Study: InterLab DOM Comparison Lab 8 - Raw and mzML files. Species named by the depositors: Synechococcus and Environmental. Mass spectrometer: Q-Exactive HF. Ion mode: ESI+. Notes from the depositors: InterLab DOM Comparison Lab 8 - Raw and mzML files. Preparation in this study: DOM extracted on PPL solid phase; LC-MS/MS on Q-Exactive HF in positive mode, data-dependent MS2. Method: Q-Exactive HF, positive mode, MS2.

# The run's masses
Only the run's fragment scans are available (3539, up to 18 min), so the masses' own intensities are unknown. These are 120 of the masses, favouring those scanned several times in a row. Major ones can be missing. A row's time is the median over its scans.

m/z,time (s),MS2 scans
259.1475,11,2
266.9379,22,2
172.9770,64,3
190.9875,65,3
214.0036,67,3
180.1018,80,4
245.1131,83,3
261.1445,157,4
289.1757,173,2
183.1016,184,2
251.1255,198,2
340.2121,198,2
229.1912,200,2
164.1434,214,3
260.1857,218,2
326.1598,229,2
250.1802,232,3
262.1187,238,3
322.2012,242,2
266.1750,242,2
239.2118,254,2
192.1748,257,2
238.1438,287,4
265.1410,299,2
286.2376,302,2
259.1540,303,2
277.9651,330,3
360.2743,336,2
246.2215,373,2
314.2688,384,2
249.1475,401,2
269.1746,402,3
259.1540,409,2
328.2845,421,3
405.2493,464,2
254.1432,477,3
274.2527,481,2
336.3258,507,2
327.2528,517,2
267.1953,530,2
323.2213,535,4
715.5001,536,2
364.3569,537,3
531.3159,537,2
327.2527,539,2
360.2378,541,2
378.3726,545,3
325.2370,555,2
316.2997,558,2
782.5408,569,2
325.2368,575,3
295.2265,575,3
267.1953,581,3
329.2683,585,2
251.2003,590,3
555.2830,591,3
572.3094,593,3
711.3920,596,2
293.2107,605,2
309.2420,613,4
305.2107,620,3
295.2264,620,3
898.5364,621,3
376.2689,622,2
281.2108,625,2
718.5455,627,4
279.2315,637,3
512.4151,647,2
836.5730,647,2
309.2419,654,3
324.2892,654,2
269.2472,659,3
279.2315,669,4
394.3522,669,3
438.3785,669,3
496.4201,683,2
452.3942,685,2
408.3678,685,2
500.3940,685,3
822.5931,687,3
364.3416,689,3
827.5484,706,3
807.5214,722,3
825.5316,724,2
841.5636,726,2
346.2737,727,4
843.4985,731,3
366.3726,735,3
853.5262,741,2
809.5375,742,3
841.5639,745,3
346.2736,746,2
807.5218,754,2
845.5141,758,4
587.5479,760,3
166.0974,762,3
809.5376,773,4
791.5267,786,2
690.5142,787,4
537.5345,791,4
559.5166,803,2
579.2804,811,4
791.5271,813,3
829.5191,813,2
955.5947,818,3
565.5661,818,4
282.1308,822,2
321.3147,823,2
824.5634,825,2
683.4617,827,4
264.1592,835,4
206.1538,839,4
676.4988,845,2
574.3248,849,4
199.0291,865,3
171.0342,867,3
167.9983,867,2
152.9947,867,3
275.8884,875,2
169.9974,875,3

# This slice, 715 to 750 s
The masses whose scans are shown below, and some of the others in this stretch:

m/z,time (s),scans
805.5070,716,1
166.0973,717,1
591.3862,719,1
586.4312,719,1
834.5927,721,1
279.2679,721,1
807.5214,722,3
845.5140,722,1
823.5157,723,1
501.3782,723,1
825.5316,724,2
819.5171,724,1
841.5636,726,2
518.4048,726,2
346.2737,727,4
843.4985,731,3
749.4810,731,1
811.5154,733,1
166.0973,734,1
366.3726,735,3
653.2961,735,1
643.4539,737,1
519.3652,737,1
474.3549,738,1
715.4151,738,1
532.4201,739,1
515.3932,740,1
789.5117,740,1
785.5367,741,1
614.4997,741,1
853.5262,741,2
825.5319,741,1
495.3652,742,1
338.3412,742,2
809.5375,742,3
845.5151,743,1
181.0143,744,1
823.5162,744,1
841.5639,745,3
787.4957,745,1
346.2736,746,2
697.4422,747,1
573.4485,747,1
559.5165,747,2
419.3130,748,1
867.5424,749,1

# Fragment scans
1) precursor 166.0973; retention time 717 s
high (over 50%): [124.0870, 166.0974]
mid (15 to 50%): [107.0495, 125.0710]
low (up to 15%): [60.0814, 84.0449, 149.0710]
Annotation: C8H12N3O+; most likely C8H11N3O as [M+H]+. No structure assigned.
Candidates for C8H11N3O [M+H]+, with the chance of each: 0.09 N-(2,5-dimethylpyrimidin-4-yl)acetamide, CC(=O)Nc1nc(C)ncc1C (in silico) | 0.04 CC(=O)Nc1cnc(C)nc1C (in silico) | 0.04 CC(=O)Nc1nc(C)cnc1C (in silico) | 0.83 none of these
Assigned peaks: 84.0449 = C4H6NO+ loss of C4H6N2 | 107.0495 = C7H7O+ loss of CH5N3 | 124.0870 = C6H10N3+ loss of C2H2O | 125.0710 = C6H9N2O+ loss of C2H3N | 149.0710 = C8H9N2O+ loss of NH3 | 166.0974 = C8H12N3O+ precursor

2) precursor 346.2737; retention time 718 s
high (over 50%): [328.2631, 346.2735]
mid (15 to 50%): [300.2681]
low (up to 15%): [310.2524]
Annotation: Ion formula C22H36NO2+; adduct and structure open.
Assigned peaks: 328.2631 = C22H34NO+ loss of H2O | 346.2735 = C22H36NO2+ precursor

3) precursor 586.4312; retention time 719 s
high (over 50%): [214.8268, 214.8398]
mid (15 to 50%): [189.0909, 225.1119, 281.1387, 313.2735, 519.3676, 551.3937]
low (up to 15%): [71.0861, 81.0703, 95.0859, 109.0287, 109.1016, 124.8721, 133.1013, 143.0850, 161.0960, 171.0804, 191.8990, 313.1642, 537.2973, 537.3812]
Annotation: C32H60NO8+; most likely C32H56O8 as [M+NH4]+. No structure assigned. This scan alone may not settle the call.
Assigned peaks: 71.0861 = C5H11+ | 81.0703 = C6H9+ | 95.0859 = C7H11+ | 109.0287 = C6H5O2+ | 109.1016 = C8H13+ | 133.1013 = C10H13+ | 143.0850 = C11H11+ | 161.0960 = C11H13O+ | 171.0804 = C12H11O+ | 189.0909 = C12H13O2+ | 225.1119 = C12H17O4+ | 281.1387 = C15H21O5+ | 313.1642 = C16H25O6+ | 313.2735 = C19H37O3+ | 519.3676 = C31H51O6+ | 537.3812 = C31H53O7+ | 551.3937 = C32H55O7+ loss of H2O + NH3

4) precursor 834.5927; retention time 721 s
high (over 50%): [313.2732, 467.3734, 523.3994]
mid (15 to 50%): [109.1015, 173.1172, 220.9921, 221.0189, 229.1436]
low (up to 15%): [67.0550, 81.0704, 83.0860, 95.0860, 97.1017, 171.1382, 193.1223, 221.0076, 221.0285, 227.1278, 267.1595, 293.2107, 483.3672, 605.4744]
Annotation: C44H84NO13+; most likely C44H80O13 as [M+NH4]+. No structure assigned.
Assigned peaks: 67.0550 = C5H7+ | 81.0704 = C6H9+ | 83.0860 = C6H11+ | 95.0860 = C7H11+ | 97.1017 = C7H13+ | 109.1015 = C8H13+ | 171.1382 = C10H19O2+ | 173.1172 = C9H17O3+ | 193.1223 = C12H17O2+ | 227.1278 = C12H19O4+ | 229.1436 = C12H21O4+ | 267.1595 = C15H23O4+ | 467.3734 = C28H51O5+ | 523.3994 = C31H55O6+

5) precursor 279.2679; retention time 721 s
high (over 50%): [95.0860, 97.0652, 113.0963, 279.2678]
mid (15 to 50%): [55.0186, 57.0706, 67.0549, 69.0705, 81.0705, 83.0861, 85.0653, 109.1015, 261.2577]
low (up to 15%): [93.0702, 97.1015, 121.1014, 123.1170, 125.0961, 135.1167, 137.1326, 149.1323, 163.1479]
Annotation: Ion formula C19H35O+; adduct and structure open.
Assigned peaks: 55.0186 = C3H3O+ | 57.0706 = C4H9+ | 67.0549 = C5H7+ | 69.0705 = C5H9+ | 81.0705 = C6H9+ | 83.0861 = C6H11+ | 85.0653 = C5H9O+ | 93.0702 = C7H9+ | 95.0860 = C7H11+ | 97.0652 = C6H9O+ | 97.1015 = C7H13+ | 109.1015 = C8H13+ | 113.0963 = C7H13O+ | 121.1014 = C9H13+ | 123.1170 = C9H15+ | 125.0961 = C8H13O+ | 135.1167 = C10H15+ | 137.1326 = C10H17+ | 149.1323 = C11H17+ | 163.1479 = C12H19+ | 261.2577 = C19H33+ loss of H2O | 279.2678 = C19H35O+ precursor

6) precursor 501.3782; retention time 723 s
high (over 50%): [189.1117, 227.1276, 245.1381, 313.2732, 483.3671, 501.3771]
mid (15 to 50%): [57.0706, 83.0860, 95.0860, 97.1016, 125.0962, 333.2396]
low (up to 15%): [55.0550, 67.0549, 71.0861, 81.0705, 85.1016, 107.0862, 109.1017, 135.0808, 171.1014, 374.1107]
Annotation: Tentative composition C28H53O7+.
Assigned peaks: 55.0550 = C4H7+ | 57.0706 = C4H9+ | 67.0549 = C5H7+ | 71.0861 = C5H11+ | 81.0705 = C6H9+ | 83.0860 = C6H11+ | 85.1016 = C6H13+ | 95.0860 = C7H11+ | 97.1016 = C7H13+ | 107.0862 = C8H11+ | 109.1017 = C8H13+ | 125.0962 = C8H13O+ | 135.0808 = C9H11O+ | 171.1014 = C9H15O3+ | 189.1117 = C9H17O4+ | 227.1276 = C12H19O4+ | 245.1381 = C12H21O5+ | 501.3771 = C28H53O7+ precursor

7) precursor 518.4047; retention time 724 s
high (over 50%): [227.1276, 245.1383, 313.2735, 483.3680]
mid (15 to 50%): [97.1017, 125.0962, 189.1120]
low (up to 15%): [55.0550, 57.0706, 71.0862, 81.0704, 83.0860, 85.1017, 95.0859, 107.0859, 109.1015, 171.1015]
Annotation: Tentative composition C28H56NO7+.
Assigned peaks: 55.0550 = C4H7+ | 57.0706 = C4H9+ | 71.0862 = C5H11+ | 81.0704 = C6H9+ | 83.0860 = C6H11+ | 85.1017 = C6H13+ | 95.0859 = C7H11+ | 97.1017 = C7H13+ | 107.0859 = C8H11+ | 109.1015 = C8H13+ | 125.0962 = C8H13O+ | 171.1015 = C9H15O3+ | 189.1120 = C9H17O4+ | 227.1276 = C12H19O4+ | 245.1383 = C12H21O5+ | 313.2735 = C19H37O3+ | 483.3680 = C28H51O6+ loss of H2O + NH3

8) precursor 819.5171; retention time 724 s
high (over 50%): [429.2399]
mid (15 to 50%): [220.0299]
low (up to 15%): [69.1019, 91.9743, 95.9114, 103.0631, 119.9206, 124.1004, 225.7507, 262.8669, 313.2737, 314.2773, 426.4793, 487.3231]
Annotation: Tentative composition C41H78NaO12S+. What was isolated is the M+2 isotope of that ion.

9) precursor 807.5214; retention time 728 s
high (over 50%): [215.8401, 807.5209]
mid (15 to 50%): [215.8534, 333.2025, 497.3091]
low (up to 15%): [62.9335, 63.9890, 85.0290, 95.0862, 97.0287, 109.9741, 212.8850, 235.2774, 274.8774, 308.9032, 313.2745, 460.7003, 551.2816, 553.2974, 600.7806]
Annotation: Unassigned.

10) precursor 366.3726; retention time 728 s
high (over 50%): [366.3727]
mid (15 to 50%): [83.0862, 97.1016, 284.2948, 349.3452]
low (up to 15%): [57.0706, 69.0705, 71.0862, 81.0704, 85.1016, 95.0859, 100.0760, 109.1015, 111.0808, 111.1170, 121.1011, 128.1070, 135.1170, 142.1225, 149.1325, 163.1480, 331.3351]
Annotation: Ion formula C24H48NO+; adduct and structure open. Class: Fatty Acyls.
Assigned peaks: 57.0706 = C4H9+ | 69.0705 = C5H9+ | 71.0862 = C5H11+ | 81.0704 = C6H9+ | 83.0862 = C6H11+ | 85.1016 = C6H13+ | 95.0859 = C7H11+ | 97.1016 = C7H13+ | 100.0760 = C5H10NO+ | 109.1015 = C8H13+ | 111.0808 = C7H11O+ | 111.1170 = C8H15+ | 121.1011 = C9H13+ | 128.1070 = C7H14NO+ | 135.1170 = C10H15+ | 142.1225 = C8H16NO+ | 149.1325 = C11H17+ | 163.1480 = C12H19+ | 284.2948 = C18H38NO+ loss of C6H10 | 366.3727 = C24H48NO+ precursor

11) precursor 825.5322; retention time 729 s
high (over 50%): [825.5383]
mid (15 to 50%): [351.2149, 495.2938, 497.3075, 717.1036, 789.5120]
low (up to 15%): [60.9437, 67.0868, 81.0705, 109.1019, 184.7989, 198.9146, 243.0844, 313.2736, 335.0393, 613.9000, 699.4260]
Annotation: Losses from the precursor: 2 H2O to 789.5120.

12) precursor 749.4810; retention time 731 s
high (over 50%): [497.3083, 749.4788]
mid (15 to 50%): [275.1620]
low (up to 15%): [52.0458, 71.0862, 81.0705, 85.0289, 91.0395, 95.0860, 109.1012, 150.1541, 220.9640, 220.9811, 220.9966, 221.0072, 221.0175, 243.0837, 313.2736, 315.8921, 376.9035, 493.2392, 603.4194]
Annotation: No annotation.

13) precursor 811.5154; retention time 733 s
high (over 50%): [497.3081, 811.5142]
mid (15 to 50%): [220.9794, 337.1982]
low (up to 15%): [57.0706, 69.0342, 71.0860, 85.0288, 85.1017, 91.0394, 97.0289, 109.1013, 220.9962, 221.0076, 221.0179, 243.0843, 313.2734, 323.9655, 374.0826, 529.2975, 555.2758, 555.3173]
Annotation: No confident match or formula.

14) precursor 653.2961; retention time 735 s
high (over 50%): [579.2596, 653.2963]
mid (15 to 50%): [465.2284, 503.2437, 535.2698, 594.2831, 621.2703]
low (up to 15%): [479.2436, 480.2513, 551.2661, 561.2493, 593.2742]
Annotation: C37H41N4O7+; most likely C37H40N4O7 as [M+H]+. No structure assigned.
Candidates for C37H40N4O7 [M+H]+, with the chance of each: 0.30 C=Cc1c(C)c2cc3nc(c4c5nc(cc6[nH]c(cc1[nH]2)c(C)c6CC)C(C)=C5C(=O)OC4(OC)C(=O)OC)C(CCC(=O)OC)C3C | 0.24 C=Cc1c2[nH]c(c1C)C=C1N=C(C(=C(O)C(=O)OC)C3=NC(=CC4=NC(=C2)C(C)=C4CC)C(C)=C3C(=O)OC)C(CCC(=O)OC)C1C | 0.03 CCC1=C(C=O)c2cc3[nH]c(cc4nc(c5c6[nH]c(cc1n2)c(C)c6C(=O)C5(OC)C(=O)OC)C(CCC(=O)OC)C4C)c(C)c3CC (in silico) | 0.43 none of these
Assigned peaks: 480.2513 = C27H34N3O5+ | 551.2661 = C33H35N4O4+ | 561.2493 = C34H33N4O4+ loss of C3H8O3 | 579.2596 = C34H35N4O5+ loss of C3H6O2 | 594.2831 = C35H38N4O5+• | 621.2703 = C36H37N4O6+ loss of CH4O | 653.2963 = C37H41N4O7+ precursor

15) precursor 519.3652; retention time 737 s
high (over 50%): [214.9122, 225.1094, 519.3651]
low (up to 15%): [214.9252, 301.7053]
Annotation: Tentative composition C29H52NaO6+. Another ion of the same compound would help confirm this.
Assigned peaks: 225.1094 = C10H18NaO4+ | 519.3651 = C29H52NaO6+ precursor

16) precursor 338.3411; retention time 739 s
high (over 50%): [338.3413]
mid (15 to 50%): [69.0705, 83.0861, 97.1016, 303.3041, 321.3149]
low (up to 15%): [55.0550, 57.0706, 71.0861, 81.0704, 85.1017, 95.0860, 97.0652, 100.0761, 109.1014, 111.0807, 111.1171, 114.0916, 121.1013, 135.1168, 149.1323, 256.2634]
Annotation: C22H44NO+; most likely C22H43NO as [M+H]+. No structure assigned.
Assigned peaks: 55.0550 = C4H7+ | 57.0706 = C4H9+ | 69.0705 = C5H9+ | 71.0861 = C5H11+ | 81.0704 = C6H9+ | 83.0861 = C6H11+ | 85.1017 = C6H13+ | 95.0860 = C7H11+ | 97.0652 = C6H9O+ | 97.1016 = C7H13+ | 100.0761 = C5H10NO+ | 109.1014 = C8H13+ | 111.0807 = C7H11O+ | 111.1171 = C8H15+ | 114.0916 = C6H12NO+ | 121.1013 = C9H13+ | 135.1168 = C10H15+ | 149.1323 = C11H17+ | 256.2634 = C16H34NO+ loss of C6H10 | 321.3149 = C22H41O+ loss of NH3 | 338.3413 = C22H44NO+ precursor

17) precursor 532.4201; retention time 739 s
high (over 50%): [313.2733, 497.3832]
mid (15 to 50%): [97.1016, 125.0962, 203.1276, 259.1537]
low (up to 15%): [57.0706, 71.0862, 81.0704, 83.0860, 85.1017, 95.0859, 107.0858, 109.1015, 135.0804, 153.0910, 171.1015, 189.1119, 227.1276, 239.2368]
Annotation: C29H58NO7+; most likely C29H54O7 as [M+NH4]+. No structure assigned.
Candidates for C29H54O7 [M+NH4]+, with the chance of each: 0.05 CCCCCCCCCCCCCCCC(=O)OCC(CO)OC(=O)CCCCCCCC(=O)OC (in silico) | 0.05 CCCCCCCCCCCCCCCC(=O)OC(CO)COC(=O)CCCCCCCC(=O)OC (in silico) | 0.90 none of these
Assigned peaks: 57.0706 = C4H9+ | 71.0862 = C5H11+ | 81.0704 = C6H9+ | 83.0860 = C6H11+ | 85.1017 = C6H13+ | 95.0859 = C7H11+ | 97.1016 = C7H13+ | 107.0858 = C8H11+ | 109.1015 = C8H13+ | 125.0962 = C8H13O+ | 135.0804 = C9H11O+ | 153.0910 = C9H13O2+ | 171.1015 = C9H15O3+ | 189.1119 = C9H17O4+ | 203.1276 = C10H19O4+ | 227.1276 = C12H19O4+ | 239.2368 = C16H31O+ | 259.1537 = C13H23O5+ | 313.2733 = C19H37O3+ | 497.3832 = C29H53O6+ loss of H2O + NH3

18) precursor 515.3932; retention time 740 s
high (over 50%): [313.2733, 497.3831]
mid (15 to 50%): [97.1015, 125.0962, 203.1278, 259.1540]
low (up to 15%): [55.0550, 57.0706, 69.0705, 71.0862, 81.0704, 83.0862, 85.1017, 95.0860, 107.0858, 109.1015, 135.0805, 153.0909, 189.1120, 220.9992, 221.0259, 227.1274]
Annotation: Elutes with scan 17, and together they fit one molecule, C29H54O7, as [M+NH4]+ there and [M+H]+ here. That would make the ion C29H55O7+.
Candidates for C29H54O7 [M+H]+, with the chance of each: 0.06 CCCCCCCCCCCCCCCC(=O)OCC(CO)OC(=O)CCCCCCCC(=O)OC (in silico) | 0.05 CCCCCCCCCCCCCCCC(=O)OC(CO)COC(=O)CCCCCCCC(=O)OC (in silico) | 0.89 none of these
Assigned peaks: 55.0550 = C4H7+ | 57.0706 = C4H9+ | 69.0705 = C5H9+ | 71.0862 = C5H11+ | 81.0704 = C6H9+ | 83.0862 = C6H11+ | 85.1017 = C6H13+ | 95.0860 = C7H11+ | 97.1015 = C7H13+ | 107.0858 = C8H11+ | 109.1015 = C8H13+ | 125.0962 = C8H13O+ | 135.0805 = C9H11O+ | 153.0909 = C9H13O2+ | 189.1120 = C9H17O4+ | 203.1278 = C10H19O4+ | 227.1274 = C12H19O4+ | 259.1540 = C13H23O5+ | 313.2733 = C19H37O3+ | 497.3831 = C29H53O6+ loss of H2O

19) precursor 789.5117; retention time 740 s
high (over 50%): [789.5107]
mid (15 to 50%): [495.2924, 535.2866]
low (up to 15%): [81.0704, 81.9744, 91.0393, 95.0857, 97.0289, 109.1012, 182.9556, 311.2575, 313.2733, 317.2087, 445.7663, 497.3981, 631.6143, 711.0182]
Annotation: Not annotated.

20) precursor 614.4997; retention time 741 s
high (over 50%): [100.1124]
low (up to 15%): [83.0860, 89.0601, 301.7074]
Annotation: Tentative formulas, best first: C35H68NO7+, score 0.49.

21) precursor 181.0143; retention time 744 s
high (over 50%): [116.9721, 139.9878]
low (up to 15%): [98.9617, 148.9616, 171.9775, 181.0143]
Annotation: Likely inorganic or metal-containing ion.

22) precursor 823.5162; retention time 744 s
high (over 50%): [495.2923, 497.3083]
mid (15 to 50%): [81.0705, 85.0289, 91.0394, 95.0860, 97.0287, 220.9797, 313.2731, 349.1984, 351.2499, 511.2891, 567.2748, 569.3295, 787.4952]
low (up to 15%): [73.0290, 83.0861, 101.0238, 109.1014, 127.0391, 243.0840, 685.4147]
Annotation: Unknown.

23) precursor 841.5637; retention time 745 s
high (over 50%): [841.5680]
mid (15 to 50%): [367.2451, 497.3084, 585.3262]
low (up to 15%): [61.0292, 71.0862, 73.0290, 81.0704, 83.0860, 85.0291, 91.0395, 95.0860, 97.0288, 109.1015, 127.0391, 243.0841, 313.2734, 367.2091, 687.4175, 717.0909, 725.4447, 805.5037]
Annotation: C44H82NaO13+; most likely C44H82O13 as [M+Na]+. No structure assigned.
Assigned peaks: 61.0292 = C2H5O2+ | 71.0862 = C5H11+ | 73.0290 = C3H5O2+ | 81.0704 = C6H9+ | 83.0860 = C6H11+ | 85.0291 = C4H5O2+ | 91.0395 = C3H7O3+ | 95.0860 = C7H11+ | 97.0288 = C5H5O2+ | 109.1015 = C8H13+ | 127.0391 = C6H7O3+ | 243.0841 = C9H16NaO6+ | 313.2734 = C19H37O3+ | 367.2091 = C18H32NaO6+ | 367.2451 = C19H36NaO5+ | 497.3084 = C25H46NaO8+ | 585.3262 = C28H50NaO11+ | 725.4447 = C37H66NaO12+ | 841.5680 = C44H82NaO13+ precursor

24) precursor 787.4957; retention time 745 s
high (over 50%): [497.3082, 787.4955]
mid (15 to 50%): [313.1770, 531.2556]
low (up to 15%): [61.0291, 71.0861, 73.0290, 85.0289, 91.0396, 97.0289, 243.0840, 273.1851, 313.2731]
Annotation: C43H72NaO11+; most likely C43H72O11 as [M+Na]+. No structure assigned.
Assigned peaks: 61.0291 = C2H5O2+ | 71.0861 = C5H11+ | 73.0290 = C3H5O2+ | 85.0289 = C4H5O2+ | 91.0396 = C3H7O3+ | 97.0289 = C5H5O2+ | 243.0840 = C9H16NaO6+ | 273.1851 = C18H25O2+ | 313.1770 = C18H26NaO3+ | 497.3082 = C25H46NaO8+ | 787.4955 = C43H72NaO11+ precursor

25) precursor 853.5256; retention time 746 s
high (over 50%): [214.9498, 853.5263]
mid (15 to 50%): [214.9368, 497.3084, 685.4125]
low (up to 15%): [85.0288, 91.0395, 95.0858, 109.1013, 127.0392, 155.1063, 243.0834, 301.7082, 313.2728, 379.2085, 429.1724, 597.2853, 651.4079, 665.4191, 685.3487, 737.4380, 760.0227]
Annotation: No confident match or formula.

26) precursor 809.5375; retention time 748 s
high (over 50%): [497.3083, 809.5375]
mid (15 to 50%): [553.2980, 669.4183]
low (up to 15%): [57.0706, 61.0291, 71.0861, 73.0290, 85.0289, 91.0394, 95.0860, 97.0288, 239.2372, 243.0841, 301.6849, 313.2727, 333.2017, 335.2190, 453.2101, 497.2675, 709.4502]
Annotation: Unassigned.

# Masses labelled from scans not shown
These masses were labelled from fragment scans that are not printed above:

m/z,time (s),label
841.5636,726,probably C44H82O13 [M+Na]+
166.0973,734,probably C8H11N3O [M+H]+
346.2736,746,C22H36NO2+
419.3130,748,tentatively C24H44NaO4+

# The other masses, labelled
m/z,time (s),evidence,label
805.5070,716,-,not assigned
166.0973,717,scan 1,probably C8H11N3O [M+H]+
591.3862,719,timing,probably [M+Na]+ of the molecule that gives 586.4312 (C32H56O8)
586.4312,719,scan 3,probably C32H56O8 [M+NH4]+
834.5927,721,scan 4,probably C44H80O13 [M+NH4]+
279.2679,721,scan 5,C19H35O+
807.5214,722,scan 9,not assigned
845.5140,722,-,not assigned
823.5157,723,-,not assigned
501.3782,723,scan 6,tentatively C28H53O7+
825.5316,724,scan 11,not assigned
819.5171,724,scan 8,perhaps an isotope peak of C41H78NaO12S+
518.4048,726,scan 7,tentatively C28H56NO7+
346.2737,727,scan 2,C22H36NO2+
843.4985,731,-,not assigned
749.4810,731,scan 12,not assigned
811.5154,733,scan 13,not assigned
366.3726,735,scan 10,C24H48NO+
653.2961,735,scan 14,probably C37H40N4O7 [M+H]+
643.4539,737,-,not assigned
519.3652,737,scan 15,tentatively C29H52NaO6+
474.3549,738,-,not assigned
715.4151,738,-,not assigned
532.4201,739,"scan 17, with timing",probably [M+NH4]+ of the molecule that gives 515.3932 (C29H54O7)
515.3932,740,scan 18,probably C29H54O7 [M+H]+
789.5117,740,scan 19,not assigned
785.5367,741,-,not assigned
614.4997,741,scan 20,not assigned
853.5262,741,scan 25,not assigned
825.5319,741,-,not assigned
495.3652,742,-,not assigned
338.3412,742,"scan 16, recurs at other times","probably C22H43NO [M+H]+ (perhaps background, or a peak's tail)"
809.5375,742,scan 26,not assigned
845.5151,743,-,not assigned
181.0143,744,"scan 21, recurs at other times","probably an inorganic or metal-containing ion (perhaps background, or a peak's tail)"
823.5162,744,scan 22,not assigned
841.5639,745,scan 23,probably C44H82O13 [M+Na]+
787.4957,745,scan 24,probably C43H72O11 [M+Na]+
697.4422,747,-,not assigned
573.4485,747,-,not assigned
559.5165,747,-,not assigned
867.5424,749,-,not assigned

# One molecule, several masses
- At 719 s, 2 masses probably come from one molecule, C32H56O8: 586.4312 [M+NH4]+ and 591.3862 [M+Na]+.
- At 740 s, 2 masses probably come from one molecule, C29H54O7: 515.3932 [M+H]+ and 532.4201 [M+NH4]+.